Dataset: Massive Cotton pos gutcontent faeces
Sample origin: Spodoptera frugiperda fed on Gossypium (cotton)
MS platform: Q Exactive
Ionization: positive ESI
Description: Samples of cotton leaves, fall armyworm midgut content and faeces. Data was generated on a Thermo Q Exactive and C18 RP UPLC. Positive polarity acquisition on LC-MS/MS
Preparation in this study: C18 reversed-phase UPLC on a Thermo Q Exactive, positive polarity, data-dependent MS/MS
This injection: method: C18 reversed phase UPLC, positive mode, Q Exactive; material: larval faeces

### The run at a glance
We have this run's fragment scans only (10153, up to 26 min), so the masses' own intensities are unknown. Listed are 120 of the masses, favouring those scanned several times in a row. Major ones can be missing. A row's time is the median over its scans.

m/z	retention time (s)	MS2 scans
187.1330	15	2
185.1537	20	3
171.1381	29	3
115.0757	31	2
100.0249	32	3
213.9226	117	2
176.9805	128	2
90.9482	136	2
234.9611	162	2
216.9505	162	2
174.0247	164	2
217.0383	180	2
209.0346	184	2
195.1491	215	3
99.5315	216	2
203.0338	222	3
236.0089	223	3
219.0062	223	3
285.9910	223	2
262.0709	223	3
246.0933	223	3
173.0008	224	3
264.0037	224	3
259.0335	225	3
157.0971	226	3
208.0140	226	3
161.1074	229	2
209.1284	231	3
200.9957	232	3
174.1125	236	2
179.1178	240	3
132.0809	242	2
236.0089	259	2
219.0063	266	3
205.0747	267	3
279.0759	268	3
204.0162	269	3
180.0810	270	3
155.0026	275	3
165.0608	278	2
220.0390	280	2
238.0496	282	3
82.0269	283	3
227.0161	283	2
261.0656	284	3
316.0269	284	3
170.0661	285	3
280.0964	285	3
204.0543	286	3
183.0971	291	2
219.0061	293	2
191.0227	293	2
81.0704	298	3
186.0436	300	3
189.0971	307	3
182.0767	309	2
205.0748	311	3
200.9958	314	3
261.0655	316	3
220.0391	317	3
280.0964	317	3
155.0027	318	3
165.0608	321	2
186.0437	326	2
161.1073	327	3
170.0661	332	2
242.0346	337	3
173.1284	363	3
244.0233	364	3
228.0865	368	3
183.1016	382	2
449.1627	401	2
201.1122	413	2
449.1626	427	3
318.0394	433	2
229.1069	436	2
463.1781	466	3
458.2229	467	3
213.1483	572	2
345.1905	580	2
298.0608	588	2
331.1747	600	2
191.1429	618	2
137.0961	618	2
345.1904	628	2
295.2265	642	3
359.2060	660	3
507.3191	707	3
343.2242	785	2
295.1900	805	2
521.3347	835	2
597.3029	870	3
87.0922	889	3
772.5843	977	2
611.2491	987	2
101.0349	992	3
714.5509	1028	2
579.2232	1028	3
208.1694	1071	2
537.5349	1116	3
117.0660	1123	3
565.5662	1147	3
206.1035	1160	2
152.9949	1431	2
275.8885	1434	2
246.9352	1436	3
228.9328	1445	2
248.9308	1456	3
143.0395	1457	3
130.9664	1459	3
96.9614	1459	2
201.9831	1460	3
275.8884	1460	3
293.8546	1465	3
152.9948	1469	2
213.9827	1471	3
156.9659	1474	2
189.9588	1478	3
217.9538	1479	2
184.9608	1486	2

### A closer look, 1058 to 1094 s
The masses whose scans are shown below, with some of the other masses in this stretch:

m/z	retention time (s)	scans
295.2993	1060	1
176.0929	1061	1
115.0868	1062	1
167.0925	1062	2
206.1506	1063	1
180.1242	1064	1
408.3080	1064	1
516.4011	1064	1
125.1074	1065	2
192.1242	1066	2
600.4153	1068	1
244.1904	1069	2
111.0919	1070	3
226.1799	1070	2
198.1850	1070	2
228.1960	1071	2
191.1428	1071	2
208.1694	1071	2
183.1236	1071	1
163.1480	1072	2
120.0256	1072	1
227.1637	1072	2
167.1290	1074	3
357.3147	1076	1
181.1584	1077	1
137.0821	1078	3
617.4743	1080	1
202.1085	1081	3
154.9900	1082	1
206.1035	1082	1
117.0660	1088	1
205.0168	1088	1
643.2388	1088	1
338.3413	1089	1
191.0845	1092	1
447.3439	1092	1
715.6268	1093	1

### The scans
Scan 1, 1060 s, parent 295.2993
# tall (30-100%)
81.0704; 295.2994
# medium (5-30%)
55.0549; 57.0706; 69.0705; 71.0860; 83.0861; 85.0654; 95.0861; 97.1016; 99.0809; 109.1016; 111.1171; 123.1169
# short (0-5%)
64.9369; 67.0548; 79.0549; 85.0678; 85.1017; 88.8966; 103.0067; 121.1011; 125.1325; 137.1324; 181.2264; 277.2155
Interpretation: Composition C20H39O+; not identified further. Confidence 0.99.
Peak formulas, by exact mass: 55.0549: C4H7+; 57.0706: C4H9+; 67.0548: C5H7+; 69.0705: C5H9+; 71.0860: C5H11+; 79.0549: C6H7+; 81.0704: C6H9+; 83.0861: C6H11+; 85.0654: C5H9O+; 85.1017: C6H13+; 95.0861: C7H11+; 97.1016: C7H13+ loss of C13H26O; 99.0809: C6H11O+ loss of C14H28; 109.1016: C8H13+ loss of C12H26O; 111.1171: C8H15+ loss of C12H24O; 121.1011: C9H13+; 123.1169: C9H15+ loss of C11H24O; 125.1325: C9H17+ loss of C11H22O; 137.1324: C10H17+ loss of C10H22O; 295.2994: C20H39O+ (precursor)

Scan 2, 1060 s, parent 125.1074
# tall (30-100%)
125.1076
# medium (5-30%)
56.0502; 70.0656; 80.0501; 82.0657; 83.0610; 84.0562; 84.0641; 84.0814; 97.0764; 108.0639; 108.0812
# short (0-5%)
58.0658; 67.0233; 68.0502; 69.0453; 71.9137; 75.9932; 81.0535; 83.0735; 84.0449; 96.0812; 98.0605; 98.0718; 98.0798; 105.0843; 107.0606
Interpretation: Composition C7H13N2+; not identified further. Confidence 0.99.
Peak formulas, by exact mass: 56.0502: C3H6N+ loss of C4H7N; 58.0658: C3H8N+ loss of C4H5N; 68.0502: C4H6N+ loss of C3H7N; 69.0453: C3H5N2+ loss of C4H8; 70.0656: C4H8N+ loss of C3H5N; 80.0501: C5H6N+ loss of C2H7N; 82.0657: C5H8N+ loss of C2H5N; 83.0610: C4H7N2+ loss of C3H6; 84.0814: C5H10N+ loss of C2H3N; 96.0812: C6H10N+ loss of CH3N; 97.0764: C5H9N2+ loss of C2H4; 108.0812: C7H10N+ loss of NH3; 125.1076: C7H13N2+ (precursor)

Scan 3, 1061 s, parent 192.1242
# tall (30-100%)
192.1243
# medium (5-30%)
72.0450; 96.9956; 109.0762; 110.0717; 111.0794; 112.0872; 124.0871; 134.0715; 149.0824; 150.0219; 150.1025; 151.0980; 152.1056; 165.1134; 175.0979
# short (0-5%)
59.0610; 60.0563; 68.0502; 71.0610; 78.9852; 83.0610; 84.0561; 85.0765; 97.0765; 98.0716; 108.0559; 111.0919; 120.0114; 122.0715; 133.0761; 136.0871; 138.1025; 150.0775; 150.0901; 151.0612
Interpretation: Composition C9H14N5+; not identified further. Confidence 1.00.
Peak formulas, by exact mass: 59.0610: C2H7N2+ loss of C7H7N3; 68.0502: C4H6N+ loss of C5H8N4; 71.0610: C3H7N2+ loss of C6H7N3; 83.0610: C4H7N2+ loss of C5H7N3; 84.0561: C3H6N3+ loss of C6H8N2; 85.0765: C4H9N2+ loss of C5H5N3; 97.0765: C5H9N2+ loss of C4H5N3; 98.0716: C4H8N3+ loss of C5H6N2; 108.0559: C5H6N3+ loss of C4H8N2; 109.0762: C6H9N2+ loss of C3H5N3; 110.0717: C5H8N3+ loss of C4H6N2; 111.0919: C6H11N2+ loss of C3H3N3; 112.0872: C5H10N3+ loss of C4H4N2; 122.0715: C6H8N3+ loss of C3H6N2; 124.0871: C6H10N3+ loss of C3H4N2; 133.0761: C8H9N2+ loss of CH5N3; 134.0715: C7H8N3+ loss of C2H6N2; 136.0871: C7H10N3+ loss of C2H4N2; 138.1025: C7H12N3+ loss of C2H2N2; 149.0824: C7H9N4+ loss of C2H5N; 150.0775: C6H8N5+ loss of C3H6; 150.0901: C7H10N4+•; 150.1025: C8H12N3+ loss of CH2N2; 151.0980: C7H11N4+ loss of C2H3N; 152.1056: C7H12N4+•; 165.1134: C8H13N4+ loss of HCN; 175.0979: C9H11N4+ loss of NH3; 192.1243: C9H14N5+ (precursor)

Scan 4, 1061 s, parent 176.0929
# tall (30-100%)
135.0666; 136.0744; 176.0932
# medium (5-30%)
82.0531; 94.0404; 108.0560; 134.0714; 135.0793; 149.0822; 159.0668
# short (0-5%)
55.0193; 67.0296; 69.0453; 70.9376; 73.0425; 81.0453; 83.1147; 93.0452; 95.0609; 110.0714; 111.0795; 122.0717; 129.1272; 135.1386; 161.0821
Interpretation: Composition C8H10N5+; not identified further. Confidence 0.99.
Peak formulas, by exact mass: 67.0296: C3H3N2+ loss of C5H7N3; 69.0453: C3H5N2+ loss of C5H5N3; 81.0453: C4H5N2+ loss of C4H5N3; 93.0452: C5H5N2+ loss of C3H5N3; 94.0404: C4H4N3+ loss of C4H6N2; 95.0609: C5H7N2+ loss of C3H3N3; 108.0560: C5H6N3+ loss of C3H4N2; 110.0714: C5H8N3+ loss of C3H2N2; 122.0717: C6H8N3+ loss of C2H2N2; 134.0714: C7H8N3+ loss of CH2N2; 135.0666: C6H7N4+ loss of C2H3N; 135.0793: C7H9N3+•; 136.0744: C6H8N4+•; 149.0822: C7H9N4+ loss of HCN; 159.0668: C8H7N4+ loss of NH3; 176.0932: C8H10N5+ (precursor)

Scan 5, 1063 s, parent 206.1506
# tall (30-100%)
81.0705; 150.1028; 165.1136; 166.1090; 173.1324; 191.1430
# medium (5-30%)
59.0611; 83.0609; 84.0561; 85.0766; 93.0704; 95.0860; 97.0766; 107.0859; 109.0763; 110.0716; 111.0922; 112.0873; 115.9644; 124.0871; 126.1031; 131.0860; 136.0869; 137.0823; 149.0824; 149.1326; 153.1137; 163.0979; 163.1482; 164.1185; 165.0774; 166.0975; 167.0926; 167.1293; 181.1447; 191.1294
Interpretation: Fragments with one fitting formula: 136.0869 C7H10N3+, 95.0860 C7H11+, 85.0766 C4H9N2+, 81.0705 C6H9+, 59.0611 C2H7N2+. No formula scored well. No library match.

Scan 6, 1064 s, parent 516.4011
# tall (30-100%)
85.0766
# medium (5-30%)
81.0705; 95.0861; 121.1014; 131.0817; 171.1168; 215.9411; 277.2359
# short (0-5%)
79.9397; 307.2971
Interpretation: Fragments with one fitting formula: 171.1168 C13H15+, 131.0817 C5H11N2O2+, 121.1014 C9H13+, 95.0861 C7H11+, 85.0766 C4H9N2+, 81.0705 C6H9+. Formula candidates: C27H54N3O6+ 0.35. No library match.

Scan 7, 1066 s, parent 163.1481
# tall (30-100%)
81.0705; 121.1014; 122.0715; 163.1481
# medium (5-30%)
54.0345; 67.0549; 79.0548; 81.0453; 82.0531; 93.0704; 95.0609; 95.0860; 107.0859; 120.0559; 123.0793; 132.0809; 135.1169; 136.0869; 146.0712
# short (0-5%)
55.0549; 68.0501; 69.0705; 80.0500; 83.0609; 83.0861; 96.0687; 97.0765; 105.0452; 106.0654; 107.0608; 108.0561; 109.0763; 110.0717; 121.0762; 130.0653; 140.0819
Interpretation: Composition C12H19+; not identified further. May be an in-source fragment. Confidence 0.95.
Peak formulas, by exact mass: 55.0549: C4H7+ loss of C8H12; 67.0549: C5H7+ loss of C7H12; 69.0705: C5H9+ loss of C7H10; 79.0548: C6H7+ loss of C6H12; 81.0705: C6H9+ loss of C6H10; 83.0861: C6H11+ loss of C6H8; 93.0704: C7H9+ loss of C5H10; 95.0860: C7H11+ loss of C5H8; 107.0859: C8H11+ loss of C4H8; 121.1014: C9H13+ loss of C3H6; 135.1169: C10H15+ loss of C2H4; 163.1481: C12H19+ (precursor)

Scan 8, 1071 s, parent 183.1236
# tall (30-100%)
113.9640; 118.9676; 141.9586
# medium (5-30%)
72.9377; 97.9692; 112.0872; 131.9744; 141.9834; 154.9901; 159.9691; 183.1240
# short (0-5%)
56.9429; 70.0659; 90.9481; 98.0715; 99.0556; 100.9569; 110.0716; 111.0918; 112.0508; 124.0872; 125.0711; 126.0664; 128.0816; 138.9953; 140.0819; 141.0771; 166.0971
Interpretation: Best ion formula, uncertain: C8H15N4O+. Another ion of the same compound would help confirm this. Some main peaks are unassigned, so the spectrum may be mixed.

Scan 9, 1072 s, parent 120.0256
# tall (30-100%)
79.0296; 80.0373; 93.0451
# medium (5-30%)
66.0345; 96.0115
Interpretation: No formula scored well. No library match.

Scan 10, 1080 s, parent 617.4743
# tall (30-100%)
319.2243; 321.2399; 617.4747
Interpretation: Best ion formula, uncertain: C36H66NaO6+. Confidence 0.61.
Peak formulas, by exact mass: 319.2243: C18H32NaO3+; 321.2399: C18H34NaO3+; 617.4747: C36H66NaO6+ (precursor)

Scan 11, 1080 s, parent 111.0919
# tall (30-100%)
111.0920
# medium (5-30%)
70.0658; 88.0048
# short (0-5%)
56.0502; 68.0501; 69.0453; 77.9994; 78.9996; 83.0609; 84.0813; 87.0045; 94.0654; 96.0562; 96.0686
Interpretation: Composition C6H11N2+; not identified further.

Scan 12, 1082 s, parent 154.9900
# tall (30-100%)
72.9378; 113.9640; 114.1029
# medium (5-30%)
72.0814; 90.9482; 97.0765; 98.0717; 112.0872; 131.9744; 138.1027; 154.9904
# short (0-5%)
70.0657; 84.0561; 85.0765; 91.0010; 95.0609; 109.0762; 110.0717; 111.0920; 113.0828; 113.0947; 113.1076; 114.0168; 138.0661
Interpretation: Likely iron adduct ion: FeC4H7N2O+. This scan alone may not settle the call. Confidence 0.92.

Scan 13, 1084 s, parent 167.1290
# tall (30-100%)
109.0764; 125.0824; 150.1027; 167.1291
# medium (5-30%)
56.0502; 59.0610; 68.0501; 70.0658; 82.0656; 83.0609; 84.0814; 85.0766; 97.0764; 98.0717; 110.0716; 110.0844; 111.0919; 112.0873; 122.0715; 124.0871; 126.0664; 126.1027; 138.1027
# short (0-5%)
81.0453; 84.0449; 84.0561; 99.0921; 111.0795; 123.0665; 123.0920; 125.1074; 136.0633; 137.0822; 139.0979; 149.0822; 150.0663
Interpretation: Composition C8H15N4+; not identified further. Confidence 1.00.
Peak formulas, by exact mass: 56.0502: C3H6N+ loss of C5H9N3; 59.0610: C2H7N2+ loss of C6H8N2; 68.0501: C4H6N+ loss of C4H9N3; 70.0658: C4H8N+ loss of C4H7N3; 81.0453: C4H5N2+ loss of C4H10N2; 82.0656: C5H8N+ loss of C3H7N3; 83.0609: C4H7N2+ loss of C4H8N2; 84.0561: C3H6N3+ loss of C5H9N; 84.0814: C5H10N+ loss of C3H5N3; 85.0766: C4H9N2+ loss of C4H6N2; 97.0764: C5H9N2+ loss of C3H6N2; 98.0717: C4H8N3+ loss of C4H7N; 99.0921: C5H11N2+ loss of C3H4N2; 109.0764: C6H9N2+ loss of C2H6N2; 110.0716: C5H8N3+ loss of C3H7N; 111.0919: C6H11N2+ loss of C2H4N2; 112.0873: C5H10N3+ loss of C3H5N; 122.0715: C6H8N3+ loss of C2H7N; 123.0665: C5H7N4+ loss of C3H8; 123.0920: C7H11N2+ loss of CH4N2; 124.0871: C6H10N3+ loss of C2H5N; 125.0824: C5H9N4+ loss of C3H6; 125.1074: C7H13N2+ loss of CH2N2; 126.1027: C6H12N3+ loss of C2H3N; 137.0822: C6H9N4+ loss of C2H6; 138.1027: C7H12N3+ loss of CH3N; 139.0979: C6H11N4+ loss of C2H4; 150.1027: C8H12N3+ loss of NH3; 167.1291: C8H15N4+ (precursor)

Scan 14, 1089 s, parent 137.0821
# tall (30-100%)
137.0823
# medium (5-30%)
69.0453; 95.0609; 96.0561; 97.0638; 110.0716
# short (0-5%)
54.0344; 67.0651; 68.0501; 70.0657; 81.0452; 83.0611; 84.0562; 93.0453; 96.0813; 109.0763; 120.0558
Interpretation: Composition C6H9N4+; not identified further. Confidence 1.00.
Peak formulas, by exact mass: 54.0344: C3H4N+ loss of C3H5N3; 68.0501: C4H6N+ loss of C2H3N3; 69.0453: C3H5N2+ loss of C3H4N2; 70.0657: C4H8N+ loss of C2HN3; 81.0452: C4H5N2+ loss of C2H4N2; 83.0611: C4H7N2+ loss of C2H2N2; 84.0562: C3H6N3+ loss of C3H3N; 93.0453: C5H5N2+ loss of CH4N2; 95.0609: C5H7N2+ loss of CH2N2; 96.0561: C4H6N3+ loss of C2H3N; 110.0716: C5H8N3+ loss of HCN; 120.0558: C6H6N3+ loss of NH3; 137.0823: C6H9N4+ (precursor)

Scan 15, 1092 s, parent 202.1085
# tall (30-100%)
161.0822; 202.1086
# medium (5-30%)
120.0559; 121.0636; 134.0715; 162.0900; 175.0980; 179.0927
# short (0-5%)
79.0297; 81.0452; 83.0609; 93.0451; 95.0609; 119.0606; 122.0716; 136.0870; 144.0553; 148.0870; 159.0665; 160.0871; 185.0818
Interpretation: Composition C10H12N5+; not identified further. Confidence 0.99.
Peak formulas, by exact mass: 120.0559: C6H6N3+ loss of C4H6N2; 134.0715: C7H8N3+ loss of C3H4N2; 160.0871: C9H10N3+ loss of CH2N2; 161.0822: C8H9N4+ loss of C2H3N; 162.0900: C8H10N4+•; 175.0980: C9H11N4+ loss of HCN; 202.1086: C10H12N5+ (precursor)

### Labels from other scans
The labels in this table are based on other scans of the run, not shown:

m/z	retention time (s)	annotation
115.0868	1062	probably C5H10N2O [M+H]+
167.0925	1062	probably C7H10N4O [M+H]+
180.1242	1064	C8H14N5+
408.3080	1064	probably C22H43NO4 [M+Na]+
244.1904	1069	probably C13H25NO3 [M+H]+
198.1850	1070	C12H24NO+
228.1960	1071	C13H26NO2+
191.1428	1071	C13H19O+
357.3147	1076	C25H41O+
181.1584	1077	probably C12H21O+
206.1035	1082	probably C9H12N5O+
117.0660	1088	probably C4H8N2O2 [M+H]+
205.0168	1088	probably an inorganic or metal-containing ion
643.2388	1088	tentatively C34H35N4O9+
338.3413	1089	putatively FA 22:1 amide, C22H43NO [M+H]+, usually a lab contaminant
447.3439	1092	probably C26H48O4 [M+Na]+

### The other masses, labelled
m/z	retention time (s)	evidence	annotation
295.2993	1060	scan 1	C20H39O+
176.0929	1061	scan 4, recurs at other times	C8H10N5+ (perhaps background, or a peak's tail)
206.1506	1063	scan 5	unlabelled
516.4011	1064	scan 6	unlabelled
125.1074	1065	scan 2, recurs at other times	C7H13N2+ (perhaps background, or a peak's tail)
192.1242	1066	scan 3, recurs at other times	C9H14N5+ (perhaps background, or a peak's tail)
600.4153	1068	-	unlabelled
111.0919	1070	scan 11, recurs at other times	probably C6H11N2+ (perhaps background, or a peak's tail)
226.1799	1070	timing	probably [M+H-H2O]+ of the molecule that gives 244.1904 (C13H25NO3)
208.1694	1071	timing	probably [M+H-2H2O]+ of the molecule that gives 244.1904 (C13H25NO3)
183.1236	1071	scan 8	tentatively C8H15N4O+ (the spectrum may be mixed)
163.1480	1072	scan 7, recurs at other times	probably C12H19+ (perhaps background, or a peak's tail)
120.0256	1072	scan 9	unlabelled
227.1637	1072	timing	probably [M+H-NH3]+ of the molecule that gives 244.1904 (C13H25NO3)
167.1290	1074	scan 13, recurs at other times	C8H15N4+ (perhaps background, or a peak's tail)
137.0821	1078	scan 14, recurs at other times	C6H9N4+ (perhaps background, or a peak's tail)
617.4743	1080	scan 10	tentatively C36H66NaO6+
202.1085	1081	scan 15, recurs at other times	C10H12N5+ (perhaps background, or a peak's tail)
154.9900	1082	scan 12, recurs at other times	probably an iron adduct ion (perhaps background, or a peak's tail)
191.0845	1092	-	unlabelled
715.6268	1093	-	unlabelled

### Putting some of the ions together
- At 1069 s, 4 masses probably come from one molecule, C13H25NO3: 244.1904 [M+H]+, 226.1799 [M+H-H2O]+, 208.1694 [M+H-2H2O]+ and 227.1637 [M+H-NH3]+.